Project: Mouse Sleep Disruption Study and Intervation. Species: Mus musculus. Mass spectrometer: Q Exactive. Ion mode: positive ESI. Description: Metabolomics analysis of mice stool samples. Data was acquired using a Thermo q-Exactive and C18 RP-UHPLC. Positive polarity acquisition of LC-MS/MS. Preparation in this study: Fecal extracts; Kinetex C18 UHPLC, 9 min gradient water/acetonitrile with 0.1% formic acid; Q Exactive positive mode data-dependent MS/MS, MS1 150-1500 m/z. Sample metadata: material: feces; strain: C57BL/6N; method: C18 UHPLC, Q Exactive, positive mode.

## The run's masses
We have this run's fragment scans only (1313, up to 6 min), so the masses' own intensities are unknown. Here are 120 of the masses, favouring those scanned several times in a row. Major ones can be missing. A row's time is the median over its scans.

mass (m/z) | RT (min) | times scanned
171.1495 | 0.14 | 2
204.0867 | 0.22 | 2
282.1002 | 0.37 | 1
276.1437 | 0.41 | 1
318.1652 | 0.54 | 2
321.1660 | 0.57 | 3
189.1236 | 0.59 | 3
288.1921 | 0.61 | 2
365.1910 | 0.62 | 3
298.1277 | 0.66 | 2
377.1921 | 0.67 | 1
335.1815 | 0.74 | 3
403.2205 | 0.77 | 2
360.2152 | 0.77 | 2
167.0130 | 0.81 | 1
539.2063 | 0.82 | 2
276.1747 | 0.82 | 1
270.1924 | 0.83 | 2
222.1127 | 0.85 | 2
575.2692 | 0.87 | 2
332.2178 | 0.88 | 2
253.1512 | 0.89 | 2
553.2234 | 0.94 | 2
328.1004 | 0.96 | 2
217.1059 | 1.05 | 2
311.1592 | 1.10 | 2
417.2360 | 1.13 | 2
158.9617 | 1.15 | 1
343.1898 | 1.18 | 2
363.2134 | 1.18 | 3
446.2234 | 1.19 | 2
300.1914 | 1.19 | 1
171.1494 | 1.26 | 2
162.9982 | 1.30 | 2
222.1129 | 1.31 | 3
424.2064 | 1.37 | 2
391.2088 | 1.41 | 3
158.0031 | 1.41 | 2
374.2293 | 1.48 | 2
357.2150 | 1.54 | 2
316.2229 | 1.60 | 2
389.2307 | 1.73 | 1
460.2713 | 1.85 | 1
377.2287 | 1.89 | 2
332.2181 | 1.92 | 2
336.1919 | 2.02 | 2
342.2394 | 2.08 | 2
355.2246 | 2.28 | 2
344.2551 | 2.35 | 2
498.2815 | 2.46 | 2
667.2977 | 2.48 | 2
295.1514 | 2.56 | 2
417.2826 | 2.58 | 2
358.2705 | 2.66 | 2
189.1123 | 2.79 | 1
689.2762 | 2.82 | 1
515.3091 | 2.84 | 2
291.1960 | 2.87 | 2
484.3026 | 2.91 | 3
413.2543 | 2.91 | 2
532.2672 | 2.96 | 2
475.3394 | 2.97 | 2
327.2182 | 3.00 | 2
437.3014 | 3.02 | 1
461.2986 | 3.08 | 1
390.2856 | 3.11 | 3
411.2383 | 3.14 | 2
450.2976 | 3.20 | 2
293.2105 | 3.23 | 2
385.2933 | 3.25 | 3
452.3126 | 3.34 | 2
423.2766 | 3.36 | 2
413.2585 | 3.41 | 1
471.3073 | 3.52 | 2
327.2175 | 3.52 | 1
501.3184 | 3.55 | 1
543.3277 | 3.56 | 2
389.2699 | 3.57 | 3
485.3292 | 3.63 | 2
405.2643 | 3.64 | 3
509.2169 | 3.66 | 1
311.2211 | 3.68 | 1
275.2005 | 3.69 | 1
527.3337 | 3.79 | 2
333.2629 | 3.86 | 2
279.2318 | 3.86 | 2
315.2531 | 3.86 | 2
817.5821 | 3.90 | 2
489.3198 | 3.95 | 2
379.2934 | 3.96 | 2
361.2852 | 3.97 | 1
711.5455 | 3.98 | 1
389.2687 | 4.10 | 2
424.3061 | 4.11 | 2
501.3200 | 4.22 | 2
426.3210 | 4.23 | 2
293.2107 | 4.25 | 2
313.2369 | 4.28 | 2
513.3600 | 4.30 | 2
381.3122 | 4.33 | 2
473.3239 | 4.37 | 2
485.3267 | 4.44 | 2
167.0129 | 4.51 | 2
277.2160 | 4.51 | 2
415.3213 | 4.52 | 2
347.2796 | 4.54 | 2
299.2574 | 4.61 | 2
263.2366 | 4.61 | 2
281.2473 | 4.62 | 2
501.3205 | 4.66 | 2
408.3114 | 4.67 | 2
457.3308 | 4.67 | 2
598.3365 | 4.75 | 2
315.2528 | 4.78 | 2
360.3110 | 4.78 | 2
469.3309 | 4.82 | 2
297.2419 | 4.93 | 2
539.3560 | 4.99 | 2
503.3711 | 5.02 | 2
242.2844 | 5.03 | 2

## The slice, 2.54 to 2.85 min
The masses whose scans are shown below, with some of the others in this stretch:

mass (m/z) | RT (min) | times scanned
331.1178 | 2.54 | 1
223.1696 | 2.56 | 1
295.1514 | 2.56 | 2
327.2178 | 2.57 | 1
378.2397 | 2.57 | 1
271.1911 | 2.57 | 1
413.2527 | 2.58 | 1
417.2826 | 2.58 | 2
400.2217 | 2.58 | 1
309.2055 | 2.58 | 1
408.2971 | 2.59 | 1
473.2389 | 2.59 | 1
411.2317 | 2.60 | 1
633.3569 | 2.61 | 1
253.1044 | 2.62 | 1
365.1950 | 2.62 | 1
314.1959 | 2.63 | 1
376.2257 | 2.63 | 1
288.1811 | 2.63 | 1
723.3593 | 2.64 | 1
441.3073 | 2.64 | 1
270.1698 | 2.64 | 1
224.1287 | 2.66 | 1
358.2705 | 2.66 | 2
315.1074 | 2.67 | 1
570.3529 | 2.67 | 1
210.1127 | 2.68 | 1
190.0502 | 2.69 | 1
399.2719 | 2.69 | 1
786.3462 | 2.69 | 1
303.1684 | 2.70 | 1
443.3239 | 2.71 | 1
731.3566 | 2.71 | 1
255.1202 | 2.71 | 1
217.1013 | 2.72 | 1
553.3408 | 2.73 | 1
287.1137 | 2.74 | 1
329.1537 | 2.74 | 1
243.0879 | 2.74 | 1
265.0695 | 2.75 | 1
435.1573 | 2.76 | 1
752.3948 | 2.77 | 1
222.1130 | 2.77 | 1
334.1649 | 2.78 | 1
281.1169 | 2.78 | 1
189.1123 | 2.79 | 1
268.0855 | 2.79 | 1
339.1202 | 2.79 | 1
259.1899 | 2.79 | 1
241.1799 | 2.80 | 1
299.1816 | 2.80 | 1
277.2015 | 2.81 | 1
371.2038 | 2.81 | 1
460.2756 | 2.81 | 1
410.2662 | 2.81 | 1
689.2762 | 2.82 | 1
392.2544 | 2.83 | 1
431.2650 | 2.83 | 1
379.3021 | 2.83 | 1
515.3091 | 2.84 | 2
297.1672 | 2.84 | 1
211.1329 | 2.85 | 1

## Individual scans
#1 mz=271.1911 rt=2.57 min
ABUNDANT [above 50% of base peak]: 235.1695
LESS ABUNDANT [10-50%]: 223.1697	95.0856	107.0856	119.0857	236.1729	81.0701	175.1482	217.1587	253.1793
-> Likely formula C15H26O4 ([M+H]+, ion C15H27O4+).
Assigned peaks:
- 81.0701: C6H9+
- 95.0856: C7H11+
- 107.0856: C8H11+
- 119.0857: C9H11+
- 175.1482: C13H19+
- 217.1587: C15H21O+ loss of 3 H2O
- 223.1697: C14H23O2+ loss of CH4O2
- 235.1695: C15H23O2+ loss of 2 H2O
- 253.1793: C15H25O3+ loss of H2O
Possible structures for C15H26O4 [M+H]+ (probability):
- CC1CCC2C(C)(C)CC(C)(CO)C2(O)C1C(=O)O 0.05
- CC1(CO)C(O)CCC2(C)C1CCCC21OCCO1 0.05
- not listed 0.90

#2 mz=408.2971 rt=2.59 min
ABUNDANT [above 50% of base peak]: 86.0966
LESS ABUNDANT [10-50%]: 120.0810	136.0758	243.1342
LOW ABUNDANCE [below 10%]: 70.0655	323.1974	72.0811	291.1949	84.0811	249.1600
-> Fragments with one fitting formula: 120.0810 C8H10N+, 86.0966 C5H12N+, 84.0811 C5H10N+, 72.0811 C4H10N+, 70.0655 C4H8N+. Possible markers: 86.0966 (leucine or isoleucine immonium). Tentative formulas, best first: C20H42NO7+, score 0.13.

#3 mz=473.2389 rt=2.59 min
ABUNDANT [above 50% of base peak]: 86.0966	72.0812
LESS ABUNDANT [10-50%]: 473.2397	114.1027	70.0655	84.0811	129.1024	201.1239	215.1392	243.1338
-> Likely formula C24H32N4O6 ([M+H]+, ion C24H33N4O6+). This scan alone may not settle the call.
Assigned peaks:
- 70.0655: C4H8N+
- 72.0812: C4H10N+
- 84.0811: C5H10N+
- 86.0966: C5H12N+
- 114.1027: C5H12N3+
- 129.1024: C6H13N2O+
- 201.1239: C9H17N2O3+
- 215.1392: C10H19N2O3+
- 243.1338: C11H19N2O4+
- 473.2397: C24H33N4O6+ (precursor)

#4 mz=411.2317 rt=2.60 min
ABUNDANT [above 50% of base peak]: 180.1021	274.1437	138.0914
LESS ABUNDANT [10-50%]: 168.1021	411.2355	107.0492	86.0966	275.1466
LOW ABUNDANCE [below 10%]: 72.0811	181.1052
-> Tentative formulas, best first: C21H35N2O4S+, score 0.63. The first would be C21H34N2O4S as [M+H]+. If C21H35N2O4S+: assigned product ions: 274.1437 C16H20NO3+, 180.1021 C10H14NO2+, 168.1021 C9H14NO2+, 138.0914 C8H12NO+, 107.0492 C7H7O+, 86.0966 C5H12N+, 72.0811 C4H10N+.

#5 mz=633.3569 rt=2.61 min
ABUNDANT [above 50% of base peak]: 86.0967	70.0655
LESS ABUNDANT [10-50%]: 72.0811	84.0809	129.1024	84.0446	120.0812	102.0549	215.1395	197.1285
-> Likely formula C31H48N6O8 ([M+H]+, ion C31H49N6O8+). This scan alone may not settle the call.
Assigned peaks:
- 70.0655: C4H8N+
- 72.0811: C4H10N+
- 84.0446: C4H6NO+
- 84.0809: C5H10N+
- 86.0967: C5H12N+
- 102.0549: C4H8NO2+
- 120.0812: C8H10N+
- 129.1024: C6H13N2O+
- 197.1285: C10H17N2O2+
- 215.1395: C10H19N2O3+
Possible structures for C31H48N6O8 [M+H]+ (probability):
- CC(C)C(NC(=O)C(NC(=O)C(NC(=O)C1CCCN1C(=O)C(Cc1ccc(O)cc1)NC(=O)CN)C(C)C)C(C)C)C(=O)O (in silico) 0.16
- not listed 0.84

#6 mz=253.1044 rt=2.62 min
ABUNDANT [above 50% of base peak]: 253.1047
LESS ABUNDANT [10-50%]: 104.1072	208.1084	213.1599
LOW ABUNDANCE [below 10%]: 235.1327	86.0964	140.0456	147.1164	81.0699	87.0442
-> Fragments with one fitting formula: 104.1072 C5H14NO+, 87.0442 C4H7O2+, 86.0964 C5H12N+, 81.0699 C6H9+. Possible markers: 104.1072 (choline), 86.0964 (leucine or isoleucine immonium).

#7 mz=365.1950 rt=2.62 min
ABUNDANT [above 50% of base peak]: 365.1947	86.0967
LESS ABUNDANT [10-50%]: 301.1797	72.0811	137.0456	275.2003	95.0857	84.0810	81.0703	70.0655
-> Losses from the precursor: CH2O2 + H2O to 301.1797. Fragments with one fitting formula: 95.0857 C7H11+, 86.0967 C5H12N+, 84.0810 C5H10N+, 81.0703 C6H9+, 72.0811 C4H10N+, 70.0655 C4H8N+. Possible markers: 86.0967 (leucine or isoleucine immonium), 84.0810 (lysine or pipecolate immonium), 70.0655 (proline immonium).

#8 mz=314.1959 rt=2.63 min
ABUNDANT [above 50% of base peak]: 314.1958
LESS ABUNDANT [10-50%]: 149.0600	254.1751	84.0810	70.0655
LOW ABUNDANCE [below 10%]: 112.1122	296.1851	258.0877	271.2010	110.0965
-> Losses from the precursor: H2O to 296.1851, C2H4O2 to 254.1751. Tentative formulas, best first: C16H28NO5+, score 0.85. The first would be C16H27NO5 as [M+H]+. If C16H28NO5+: peaks explained: 296.1851 C16H26NO4+, 254.1751 C14H24NO3+, 149.0600 C9H9O2+, 112.1122 C7H14N+, 110.0965 C7H12N+, 84.0810 C5H10N+, 70.0655 C4H8N+.

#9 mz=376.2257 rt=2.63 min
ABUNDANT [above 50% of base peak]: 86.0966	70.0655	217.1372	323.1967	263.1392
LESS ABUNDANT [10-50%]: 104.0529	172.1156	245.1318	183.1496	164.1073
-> Likely formula C20H29N3O4 ([M+H]+, ion C20H30N3O4+).
Assigned peaks:
- 70.0655: C4H8N+
- 86.0966: C5H12N+
- 164.1073: C10H14NO+
- 183.1496: C10H19N2O+
- 245.1318: C19H17+
- 263.1392: C14H19N2O3+
- 323.1967: C17H27N2O4+ loss of C3H3N

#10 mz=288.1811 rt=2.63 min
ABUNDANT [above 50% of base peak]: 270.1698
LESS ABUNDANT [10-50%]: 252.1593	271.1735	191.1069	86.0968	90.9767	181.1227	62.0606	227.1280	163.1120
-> Likely formula C14H25NO5 ([M+H]+, ion C14H26NO5+).
Assigned peaks:
- 62.0606: C2H8NO+
- 86.0968: C5H12N+
- 163.1120: C11H15O+
- 181.1227: C11H17O2+
- 191.1069: C12H15O2+
- 227.1280: C12H19O4+ loss of C2H7NO
- 252.1593: C14H22NO3+ loss of 2 H2O
- 270.1698: C14H24NO4+ loss of H2O
Possible structures for C14H25NO5 [M+H]+ (probability):
- O=C(O)CCCCCCCC(=O)CCC(=O)NCCO 0.31
- not listed 0.69

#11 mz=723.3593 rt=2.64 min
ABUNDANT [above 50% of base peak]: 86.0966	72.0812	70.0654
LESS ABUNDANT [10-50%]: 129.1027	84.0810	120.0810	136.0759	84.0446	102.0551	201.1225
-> Tentative composition C33H51N6O12+.
Assigned peaks:
- 70.0654: C4H8N+
- 72.0812: C4H10N+
- 84.0446: C4H6NO+
- 84.0810: C5H10N+
- 86.0966: C5H12N+
- 102.0551: C4H8NO2+
- 120.0810: C8H10N+
- 129.1027: C6H13N2O+
- 136.0759: C8H10NO+

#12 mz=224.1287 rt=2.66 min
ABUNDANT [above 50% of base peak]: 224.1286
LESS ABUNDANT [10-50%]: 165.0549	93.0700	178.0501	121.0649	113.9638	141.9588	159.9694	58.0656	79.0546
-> Tentative composition C12H18NO3+.
Assigned peaks:
- 58.0656: C3H8N+
- 79.0546: C6H7+
- 93.0700: C7H9+
- 121.0649: C8H9O+
- 165.0549: C9H9O3+ loss of C3H9N
- 224.1286: C12H18NO3+ (precursor)

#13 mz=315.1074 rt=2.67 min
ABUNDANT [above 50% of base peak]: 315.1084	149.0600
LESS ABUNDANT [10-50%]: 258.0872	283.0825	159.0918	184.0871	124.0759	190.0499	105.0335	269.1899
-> Losses from the precursor: CH4O to 283.0825. Fragments with one fitting formula: 159.0918 C10H11N2+. Possible markers: 159.0918 (tryptophan immonium).

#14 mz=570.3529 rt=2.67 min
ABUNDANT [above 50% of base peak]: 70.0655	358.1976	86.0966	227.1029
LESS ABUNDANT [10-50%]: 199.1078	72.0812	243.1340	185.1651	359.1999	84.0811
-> Likely formula C27H47N5O8 ([M+H]+, ion C27H48N5O8+). This scan alone may not settle the call.
Assigned peaks:
- 70.0655: C4H8N+
- 72.0812: C4H10N+
- 84.0811: C5H10N+
- 86.0966: C5H12N+
- 185.1651: C10H21N2O+
- 199.1078: C9H15N2O3+
- 227.1029: C10H15N2O4+
- 243.1340: C11H19N2O4+
- 358.1976: C16H28N3O6+

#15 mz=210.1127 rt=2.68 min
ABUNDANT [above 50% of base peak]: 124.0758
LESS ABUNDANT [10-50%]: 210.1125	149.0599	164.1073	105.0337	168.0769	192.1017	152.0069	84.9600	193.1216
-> Tentative composition C11H16NO3+.
Assigned peaks:
- 105.0337: C7H5O+
- 124.0758: C7H10NO+ loss of C4H6O2
- 149.0599: C9H9O2+ loss of C2H7NO
- 164.1073: C10H14NO+ loss of CH2O2
- 192.1017: C11H14NO2+ loss of H2O
- 210.1125: C11H16NO3+ (precursor)

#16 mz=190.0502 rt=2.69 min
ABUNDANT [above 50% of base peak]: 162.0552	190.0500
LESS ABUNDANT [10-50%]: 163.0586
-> Tentatively Kynurenic acid, O=C(O)c1cc(=O)c2ccccc2[nH]1 (C10H7NO3, [M+H]+). Class: Quinolines and derivatives.
Assigned peaks:
- 162.0552: C9H8NO2+ loss of CO
- 190.0500: C10H8NO3+ (precursor)
Possible structures for C10H7NO3 [M+H]+ (probability):
- Kynurenic acid, O=C(O)c1cc(=O)c2ccccc2[nH]1 0.55
- 8-hydroxy-2-quinolinecarboxylic acid, O=C(O)c1ccc2cccc(O)c2n1 0.05
- not listed 0.40

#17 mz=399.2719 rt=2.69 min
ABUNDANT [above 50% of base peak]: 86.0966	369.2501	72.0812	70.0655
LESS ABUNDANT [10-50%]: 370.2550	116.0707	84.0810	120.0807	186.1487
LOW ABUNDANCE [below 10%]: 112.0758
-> Fragments with one fitting formula: 120.0807 C8H10N+, 116.0707 C5H10NO2+, 86.0966 C5H12N+, 84.0810 C5H10N+, 72.0812 C4H10N+, 70.0655 C4H8N+. Possible markers: 120.0807 (phenylalanine immonium), 86.0966 (leucine or isoleucine immonium), 84.0810 (lysine or pipecolate immonium).

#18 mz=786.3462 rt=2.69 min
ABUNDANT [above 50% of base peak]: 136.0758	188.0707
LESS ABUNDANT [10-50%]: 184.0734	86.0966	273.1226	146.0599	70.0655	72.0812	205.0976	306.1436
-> Fragments with one fitting formula: 86.0966 C5H12N+, 72.0812 C4H10N+, 70.0655 C4H8N+. Possible markers: 70.0655 (proline immonium).

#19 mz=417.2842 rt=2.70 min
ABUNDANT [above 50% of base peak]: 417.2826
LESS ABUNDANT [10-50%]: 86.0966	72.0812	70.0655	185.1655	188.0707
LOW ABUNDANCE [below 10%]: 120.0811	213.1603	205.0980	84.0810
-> Fragments with one fitting formula: 120.0811 C8H10N+, 86.0966 C5H12N+, 84.0810 C5H10N+, 72.0812 C4H10N+, 70.0655 C4H8N+. Possible markers: 120.0811 (phenylalanine immonium), 86.0966 (leucine or isoleucine immonium), 70.0655 (proline immonium).

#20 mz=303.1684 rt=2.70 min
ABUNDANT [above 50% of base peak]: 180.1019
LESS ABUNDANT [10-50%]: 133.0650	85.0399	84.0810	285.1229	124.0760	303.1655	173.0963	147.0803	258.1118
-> Tentative composition C17H23N2O3+. This scan alone may not settle the call.
Assigned peaks:
- 84.0810: C5H10N+
- 85.0399: C3H5N2O+
- 124.0760: C7H10NO+
- 133.0650: C9H9O+
- 147.0803: C10H11O+
- 173.0963: C12H13O+
- 180.1019: C10H14NO2+
- 258.1118: C15H16NO3+ loss of C2H7N

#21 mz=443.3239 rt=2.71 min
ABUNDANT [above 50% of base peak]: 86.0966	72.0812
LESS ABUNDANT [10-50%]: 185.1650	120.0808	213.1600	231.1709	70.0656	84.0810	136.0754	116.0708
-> Likely formula C22H42N4O5 ([M+H]+, ion C22H43N4O5+).
Assigned peaks:
- 70.0656: C4H8N+
- 72.0812: C4H10N+
- 84.0810: C5H10N+
- 86.0966: C5H12N+
- 116.0708: C5H10NO2+
- 120.0808: C8H10N+
- 136.0754: C8H10NO+
- 185.1650: C10H21N2O+
- 213.1600: C11H21N2O2+
- 231.1709: C11H23N2O3+

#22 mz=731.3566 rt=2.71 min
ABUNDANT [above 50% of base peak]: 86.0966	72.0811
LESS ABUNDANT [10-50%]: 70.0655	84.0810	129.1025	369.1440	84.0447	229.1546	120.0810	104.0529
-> Fragments with one fitting formula: 120.0810 C8H10N+, 86.0966 C5H12N+, 84.0810 C5H10N+, 84.0447 C4H6NO+, 72.0811 C4H10N+, 70.0655 C4H8N+. Possible markers: 120.0810 (phenylalanine immonium), 86.0966 (leucine or isoleucine immonium), 84.0810 (lysine or pipecolate immonium). Tentative formulas, best first: C29H55N4O17+, score 0.13.

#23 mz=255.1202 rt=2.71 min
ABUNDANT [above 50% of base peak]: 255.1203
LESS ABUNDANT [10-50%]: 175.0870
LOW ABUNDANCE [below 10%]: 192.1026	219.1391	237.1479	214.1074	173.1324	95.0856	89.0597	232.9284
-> Composition C11H20NaO5+; not identified further. This ion alone may not settle the call.

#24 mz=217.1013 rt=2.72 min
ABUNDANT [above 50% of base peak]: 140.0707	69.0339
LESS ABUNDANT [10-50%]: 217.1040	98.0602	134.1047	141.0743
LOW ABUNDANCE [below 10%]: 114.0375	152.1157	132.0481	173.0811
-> Likely formula C9H16N2O2S ([M+H]+, ion C9H17N2O2S+). Class: Carboxylic acids and derivatives.
Assigned peaks:
- 69.0339: C4H5O+
- 98.0602: C5H8NO+
- 114.0375: C5H8NS+
- 132.0481: C5H10NOS+ loss of C4H7NO
- 140.0707: C7H10NO2+ loss of C2H7NS

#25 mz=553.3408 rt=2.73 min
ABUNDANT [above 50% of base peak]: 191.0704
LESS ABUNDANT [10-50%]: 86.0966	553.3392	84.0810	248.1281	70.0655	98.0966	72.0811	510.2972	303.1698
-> Likely formula C31H44N4O5 ([M+H]+, ion C31H45N4O5+).
Assigned peaks:
- 70.0655: C4H8N+
- 72.0811: C4H10N+
- 84.0810: C5H10N+
- 86.0966: C5H12N+
- 98.0966: C6H12N+
- 191.0704: C11H11O3+
- 248.1281: C14H18NO3+
- 303.1698: C17H23N2O3+
- 510.2972: C29H40N3O5+ loss of C2H5N
- 553.3392: C31H45N4O5+ (precursor)

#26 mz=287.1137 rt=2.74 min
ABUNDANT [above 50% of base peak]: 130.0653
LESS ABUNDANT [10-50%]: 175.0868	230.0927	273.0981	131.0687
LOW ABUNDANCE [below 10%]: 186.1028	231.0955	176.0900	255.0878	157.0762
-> Tentative composition C14H15N4O3+.
Assigned peaks:
- 130.0653: C9H8N+
- 157.0762: C10H9N2+
- 175.0868: C10H11N2O+
- 186.1028: C11H12N3+
- 230.0927: C12H12N3O2+ loss of C2H3NO
- 255.0878: C13H11N4O2+ loss of CH4O
- 273.0981: C13H13N4O3+ loss of CH2

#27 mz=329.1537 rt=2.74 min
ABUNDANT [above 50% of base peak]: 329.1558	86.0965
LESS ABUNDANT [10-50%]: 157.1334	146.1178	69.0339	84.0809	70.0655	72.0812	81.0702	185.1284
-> Tentative composition C15H25N2O4S+.
Assigned peaks:
- 69.0339: C4H5O+
- 70.0655: C4H8N+
- 72.0812: C4H10N+
- 81.0702: C6H9+
- 84.0809: C5H10N+
- 86.0965: C5H12N+
- 146.1178: C7H16NO2+
- 157.1334: C8H17N2O+
- 185.1284: C9H17N2O2+
- 329.1558: C15H25N2O4S+ (precursor)

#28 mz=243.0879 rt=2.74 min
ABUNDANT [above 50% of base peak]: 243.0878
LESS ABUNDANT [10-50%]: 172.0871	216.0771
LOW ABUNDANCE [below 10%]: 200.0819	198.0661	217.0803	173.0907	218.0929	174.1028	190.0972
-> Neutral formula C12H10N4O2 ([M+H]+); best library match lumichrome, SMILES Cc1cc2nc3[nH]c(=O)[nH]c(=O)c3nc2cc1C.
Assigned peaks:
- 172.0871: C10H10N3+ loss of C2HNO2
- 198.0661: C11H8N3O+ loss of CH3NO
- 200.0819: C11H10N3O+ loss of HNCO
- 216.0771: C11H10N3O2+ loss of HCN
- 243.0878: C12H11N4O2+ (precursor)

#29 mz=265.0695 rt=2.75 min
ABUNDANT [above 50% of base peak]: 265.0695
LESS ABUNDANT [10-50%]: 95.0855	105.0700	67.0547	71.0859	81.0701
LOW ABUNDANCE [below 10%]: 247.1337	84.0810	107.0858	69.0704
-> Elutes with scan 28, and together they fit one molecule, C12H10N4O2, as [M+H]+ there and [M+Na]+ here. Without that clue: Fragments with one fitting formula: 107.0858 C8H11+, 105.0700 C8H9+, 95.0855 C7H11+, 84.0810 C5H10N+, 81.0701 C6H9+, 71.0859 C5H11+, 69.0704 C5H9+, 67.0547 C5H7+. Possible markers: 84.0810 (lysine or pipecolate immonium).

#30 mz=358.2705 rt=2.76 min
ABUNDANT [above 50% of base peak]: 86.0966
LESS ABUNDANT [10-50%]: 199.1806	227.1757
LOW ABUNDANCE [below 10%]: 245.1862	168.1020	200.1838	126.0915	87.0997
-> Likely formula C18H35N3O4 ([M+H]+, ion C18H36N3O4+).
Assigned peaks:
- 86.0966: C5H12N+
- 126.0915: C7H12NO+
- 168.1020: C9H14NO2+
- 199.1806: C11H23N2O+
- 227.1757: C12H23N2O2+
- 245.1862: C12H25N2O3+
Possible structures for C18H35N3O4 [M+H]+ (probability):
- Leu-leu-leu, CC(C)CC(N)C(=O)NC(CC(C)C)C(=O)NC(CC(C)C)C(=O)O 0.15
- Ile-Ile-Ile, CCC(C)C(N)C(=O)NC(C(=O)NC(C(=O)O)C(C)CC)C(C)CC 0.04
- not listed 0.81

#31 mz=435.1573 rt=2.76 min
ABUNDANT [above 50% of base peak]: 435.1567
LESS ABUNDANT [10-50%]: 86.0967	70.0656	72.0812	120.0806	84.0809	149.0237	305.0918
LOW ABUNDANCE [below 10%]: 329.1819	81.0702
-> Fragments with one fitting formula: 120.0806 C8H10N+, 86.0967 C5H12N+, 84.0809 C5H10N+, 81.0702 C6H9+, 72.0812 C4H10N+, 70.0656 C4H8N+. Possible markers: 120.0806 (phenylalanine immonium), 86.0967 (leucine or isoleucine immonium), 84.0809 (lysine or pipecolate immonium). Tentative formulas, best first: C21H27N2O6S+, score 0.14.

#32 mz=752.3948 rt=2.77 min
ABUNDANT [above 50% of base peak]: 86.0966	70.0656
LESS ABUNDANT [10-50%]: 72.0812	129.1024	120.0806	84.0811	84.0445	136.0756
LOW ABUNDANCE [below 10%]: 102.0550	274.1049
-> Fragments with one fitting formula: 120.0806 C8H10N+, 102.0550 C4H8NO2+, 86.0966 C5H12N+, 84.0811 C5H10N+, 84.0445 C4H6NO+, 72.0812 C4H10N+, 70.0656 C4H8N+. Possible markers: 120.0806 (phenylalanine immonium), 86.0966 (leucine or isoleucine immonium), 84.0811 (lysine or pipecolate immonium).

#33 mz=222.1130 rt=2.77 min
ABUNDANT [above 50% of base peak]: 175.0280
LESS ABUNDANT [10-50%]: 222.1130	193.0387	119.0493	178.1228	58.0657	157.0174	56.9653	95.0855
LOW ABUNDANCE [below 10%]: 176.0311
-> Tentative composition C12H16NO3+. Some main peaks are unassigned, so the spectrum may be mixed.

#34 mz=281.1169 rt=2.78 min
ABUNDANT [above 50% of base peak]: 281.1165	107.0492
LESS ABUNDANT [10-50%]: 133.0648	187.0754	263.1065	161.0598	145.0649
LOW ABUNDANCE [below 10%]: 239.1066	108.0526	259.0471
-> Composition C18H17O3+; not identified further.
Assigned peaks:
- 107.0492: C7H7O+
- 133.0648: C9H9O+
- 145.0649: C10H9O+
- 161.0598: C10H9O2+
- 187.0754: C12H11O2+ loss of C6H6O
- 239.1066: C16H15O2+ loss of C2H2O
- 263.1065: C18H15O2+ loss of H2O
- 281.1165: C18H17O3+ (precursor)

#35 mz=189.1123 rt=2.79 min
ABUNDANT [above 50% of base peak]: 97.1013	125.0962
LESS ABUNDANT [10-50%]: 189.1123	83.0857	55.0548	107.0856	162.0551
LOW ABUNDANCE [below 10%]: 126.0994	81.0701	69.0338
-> Putatively Azelaic acid (C9H16O4, [M+H]+): O=C(O)CCCCCCCC(=O)O. Class: Fatty Acyls.
Assigned peaks:
- 55.0548: C4H7+
- 69.0338: C4H5O+
- 81.0701: C6H9+
- 83.0857: C6H11+
- 97.1013: C7H13+ loss of C2H4O4
- 107.0856: C8H11+
- 125.0962: C8H13O+ loss of CH2O2 + H2O
- 189.1123: C9H17O4+ (precursor)

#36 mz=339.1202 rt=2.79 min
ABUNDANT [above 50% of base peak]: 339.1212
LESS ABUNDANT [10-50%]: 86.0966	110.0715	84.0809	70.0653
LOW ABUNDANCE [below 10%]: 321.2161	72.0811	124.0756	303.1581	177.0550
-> Fragments with one fitting formula: 86.0966 C5H12N+, 84.0809 C5H10N+, 72.0811 C4H10N+, 70.0653 C4H8N+. Possible markers: 86.0966 (leucine or isoleucine immonium), 84.0809 (lysine or pipecolate immonium), 70.0653 (proline immonium).

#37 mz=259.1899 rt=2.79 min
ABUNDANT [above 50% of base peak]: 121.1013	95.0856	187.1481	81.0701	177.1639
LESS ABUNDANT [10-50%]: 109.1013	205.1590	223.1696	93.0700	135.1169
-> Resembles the [M+H]+ spectrum of 8-hydroxy-8-(3-octyloxiran-2-yl)octanoic acid (CCCCCCCCC1OC1C(O)CCCCCCC(=O)O, m/z 315.2530); the precursor differs by -C4H8. Ion C14H27O4+, neutral C14H26O4. The link is tentative.
Assigned peaks:
- 81.0701: C6H9+
- 93.0700: C7H9+
- 95.0856: C7H11+
- 109.1013: C8H13+
- 121.1013: C9H13+
- 135.1169: C10H15+
- 177.1639: C13H21+
- 187.1481: C14H19+
- 205.1590: C14H21O+ loss of 3 H2O
- 223.1696: C14H23O2+ loss of 2 H2O

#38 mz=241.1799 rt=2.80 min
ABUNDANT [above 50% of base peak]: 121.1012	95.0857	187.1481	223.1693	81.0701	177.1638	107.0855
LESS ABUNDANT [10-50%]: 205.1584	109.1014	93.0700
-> Elutes with scan 37, and together they fit one molecule, C14H26O4, as [M+H]+ there and [M+H-H2O]+ here. The ion is then C14H25O3+.
Assigned peaks:
- 81.0701: C6H9+
- 93.0700: C7H9+
- 95.0857: C7H11+
- 107.0855: C8H11+
- 109.1014: C8H13+
- 121.1012: C9H13+
- 177.1638: C13H21+ loss of CH2O2 + H2O
- 187.1481: C14H19+ loss of 3 H2O
- 205.1584: C14H21O+ loss of 2 H2O
- 223.1693: C14H23O2+ loss of H2O

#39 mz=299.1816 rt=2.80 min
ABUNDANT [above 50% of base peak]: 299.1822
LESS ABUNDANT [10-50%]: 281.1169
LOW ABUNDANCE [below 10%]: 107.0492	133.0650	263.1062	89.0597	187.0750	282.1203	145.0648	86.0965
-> Fragments with one fitting formula: 89.0597 C4H9O2+, 86.0965 C5H12N+. Possible markers: 89.0597 (polyethylene glycol unit), 86.0965 (leucine or isoleucine immonium).

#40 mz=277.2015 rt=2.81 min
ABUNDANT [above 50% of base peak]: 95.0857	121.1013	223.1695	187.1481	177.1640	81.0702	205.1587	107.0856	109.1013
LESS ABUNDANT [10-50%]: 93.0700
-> Losses from the precursor: 3 H2O to 223.1695.

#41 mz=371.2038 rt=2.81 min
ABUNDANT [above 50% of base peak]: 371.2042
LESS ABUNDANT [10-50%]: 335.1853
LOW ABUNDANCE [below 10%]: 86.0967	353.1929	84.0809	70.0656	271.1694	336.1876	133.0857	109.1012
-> Losses from the precursor: H2O to 353.1929. Fragments with one fitting formula: 109.1012 C8H13+, 86.0967 C5H12N+, 84.0809 C5H10N+, 70.0656 C4H8N+. Possible markers: 86.0967 (leucine or isoleucine immonium), 84.0809 (lysine or pipecolate immonium), 70.0656 (proline immonium).

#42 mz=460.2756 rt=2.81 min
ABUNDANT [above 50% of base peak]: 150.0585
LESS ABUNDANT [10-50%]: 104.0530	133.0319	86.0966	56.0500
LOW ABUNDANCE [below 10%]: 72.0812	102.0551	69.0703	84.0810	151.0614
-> Likely formula C23H41NO6S ([M+H]+, ion C23H42NO6S+). Class: Carboxylic acids and derivatives.
Assigned peaks:
- 56.0500: C3H6N+
- 69.0703: C5H9+
- 72.0812: C4H10N+
- 84.0810: C5H10N+
- 86.0966: C5H12N+
- 102.0551: C4H8NO2+
- 104.0530: C4H10NS+
- 133.0319: C5H9O2S+
- 150.0585: C5H12NO2S+

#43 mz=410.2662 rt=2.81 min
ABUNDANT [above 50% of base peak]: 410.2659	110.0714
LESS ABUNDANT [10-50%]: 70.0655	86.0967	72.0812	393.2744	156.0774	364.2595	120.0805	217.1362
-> Losses from the precursor: CH2O2 to 364.2595. Fragments with one fitting formula: 120.0805 C8H10N+, 86.0967 C5H12N+, 72.0812 C4H10N+, 70.0655 C4H8N+. Possible markers: 120.0805 (phenylalanine immonium), 86.0967 (leucine or isoleucine immonium), 70.0655 (proline immonium). Tentative formulas, best first: C21H36N3O5+, score 0.35.

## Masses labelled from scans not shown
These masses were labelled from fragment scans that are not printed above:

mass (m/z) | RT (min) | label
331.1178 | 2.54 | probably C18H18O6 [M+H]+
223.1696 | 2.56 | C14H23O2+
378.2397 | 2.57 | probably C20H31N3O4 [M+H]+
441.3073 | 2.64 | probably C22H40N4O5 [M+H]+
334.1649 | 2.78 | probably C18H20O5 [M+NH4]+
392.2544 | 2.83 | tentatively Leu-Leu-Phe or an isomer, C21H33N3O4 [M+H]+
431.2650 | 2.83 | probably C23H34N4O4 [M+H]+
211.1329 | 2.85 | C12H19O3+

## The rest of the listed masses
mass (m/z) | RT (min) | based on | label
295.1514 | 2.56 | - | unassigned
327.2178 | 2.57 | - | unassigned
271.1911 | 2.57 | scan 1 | probably C15H26O4 [M+H]+
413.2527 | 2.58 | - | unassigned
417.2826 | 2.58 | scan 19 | unassigned
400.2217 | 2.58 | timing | probably [M+Na]+ of the molecule that gives 378.2397 (C20H31N3O4)
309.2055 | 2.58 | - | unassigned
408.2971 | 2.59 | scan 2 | unassigned
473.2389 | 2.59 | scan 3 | probably C24H32N4O6 [M+H]+
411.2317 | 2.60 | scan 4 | unassigned
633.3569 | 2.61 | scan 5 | probably C31H48N6O8 [M+H]+
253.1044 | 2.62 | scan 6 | unassigned
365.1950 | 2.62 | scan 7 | unassigned
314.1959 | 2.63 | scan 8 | unassigned
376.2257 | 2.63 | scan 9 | probably C20H29N3O4 [M+H]+
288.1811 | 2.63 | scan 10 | probably C14H25NO5 [M+H]+
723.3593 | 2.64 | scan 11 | tentatively C33H51N6O12+
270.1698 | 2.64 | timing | probably [M+H-H2O]+ of the molecule that gives 288.1811 (C14H25NO5)
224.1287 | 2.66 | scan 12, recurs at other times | tentatively C12H18NO3+ (perhaps background, or a peak's tail)
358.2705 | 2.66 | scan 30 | probably C18H35N3O4 [M+H]+
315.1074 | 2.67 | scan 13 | unassigned
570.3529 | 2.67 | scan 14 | probably C27H47N5O8 [M+H]+
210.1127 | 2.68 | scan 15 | tentatively C11H16NO3+
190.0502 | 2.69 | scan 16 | tentatively Kynurenic acid, C10H7NO3 [M+H]+
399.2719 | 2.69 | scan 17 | unassigned
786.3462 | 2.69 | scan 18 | unassigned
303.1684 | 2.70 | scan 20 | tentatively C17H23N2O3+
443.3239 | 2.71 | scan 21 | probably C22H42N4O5 [M+H]+
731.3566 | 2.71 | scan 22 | unassigned
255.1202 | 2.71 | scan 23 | probably C11H20NaO5+
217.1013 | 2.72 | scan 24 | probably C9H16N2O2S [M+H]+
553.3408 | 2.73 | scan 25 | probably C31H44N4O5 [M+H]+
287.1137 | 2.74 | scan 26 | tentatively C14H15N4O3+
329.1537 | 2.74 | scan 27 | tentatively C15H25N2O4S+
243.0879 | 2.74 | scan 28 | putatively lumichrome, C12H10N4O2 [M+H]+
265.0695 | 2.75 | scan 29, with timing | probably [M+Na]+ of the molecule that gives 243.0879 (putatively lumichrome)
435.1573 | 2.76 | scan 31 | unassigned
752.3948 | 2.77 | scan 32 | unassigned
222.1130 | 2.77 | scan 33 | tentatively C12H16NO3+ (the spectrum may be mixed)
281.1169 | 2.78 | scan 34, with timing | probably [M+H-2H2O]+ of the molecule that gives 334.1649 (C18H20O5)
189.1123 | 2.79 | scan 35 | putatively Azelaic acid, C9H16O4 [M+H]+
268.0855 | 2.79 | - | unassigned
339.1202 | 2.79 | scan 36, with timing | probably [M+Na]+ of the molecule that gives 334.1649 (C18H20O5)
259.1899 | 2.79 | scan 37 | probably C14H26O4 [M+H]+
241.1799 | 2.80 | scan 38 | C14H25O3+
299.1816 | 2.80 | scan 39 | unassigned
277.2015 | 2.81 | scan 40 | unassigned
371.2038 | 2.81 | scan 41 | unassigned
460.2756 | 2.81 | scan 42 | probably C23H41NO6S [M+H]+
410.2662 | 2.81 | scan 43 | unassigned
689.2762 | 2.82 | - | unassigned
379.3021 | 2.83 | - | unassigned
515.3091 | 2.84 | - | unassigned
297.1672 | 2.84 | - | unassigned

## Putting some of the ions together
- At 2.57 min, 2 masses probably come from one molecule, C20H31N3O4: 378.2397 [M+H]+ and 400.2217 [M+Na]+.
- At 2.63 min, 2 masses probably come from one molecule, C14H25NO5: 288.1811 [M+H]+ and 270.1698 [M+H-H2O]+.
- At 2.74 min, 2 masses probably come from one molecule, putatively lumichrome (C12H10N4O2): 243.0879 [M+H]+ and 265.0695 [M+Na]+.
- At 2.78 min, 3 masses probably come from one molecule, C18H20O5: 334.1649 [M+NH4]+, 339.1202 [M+Na]+ and 281.1169 [M+H-2H2O]+.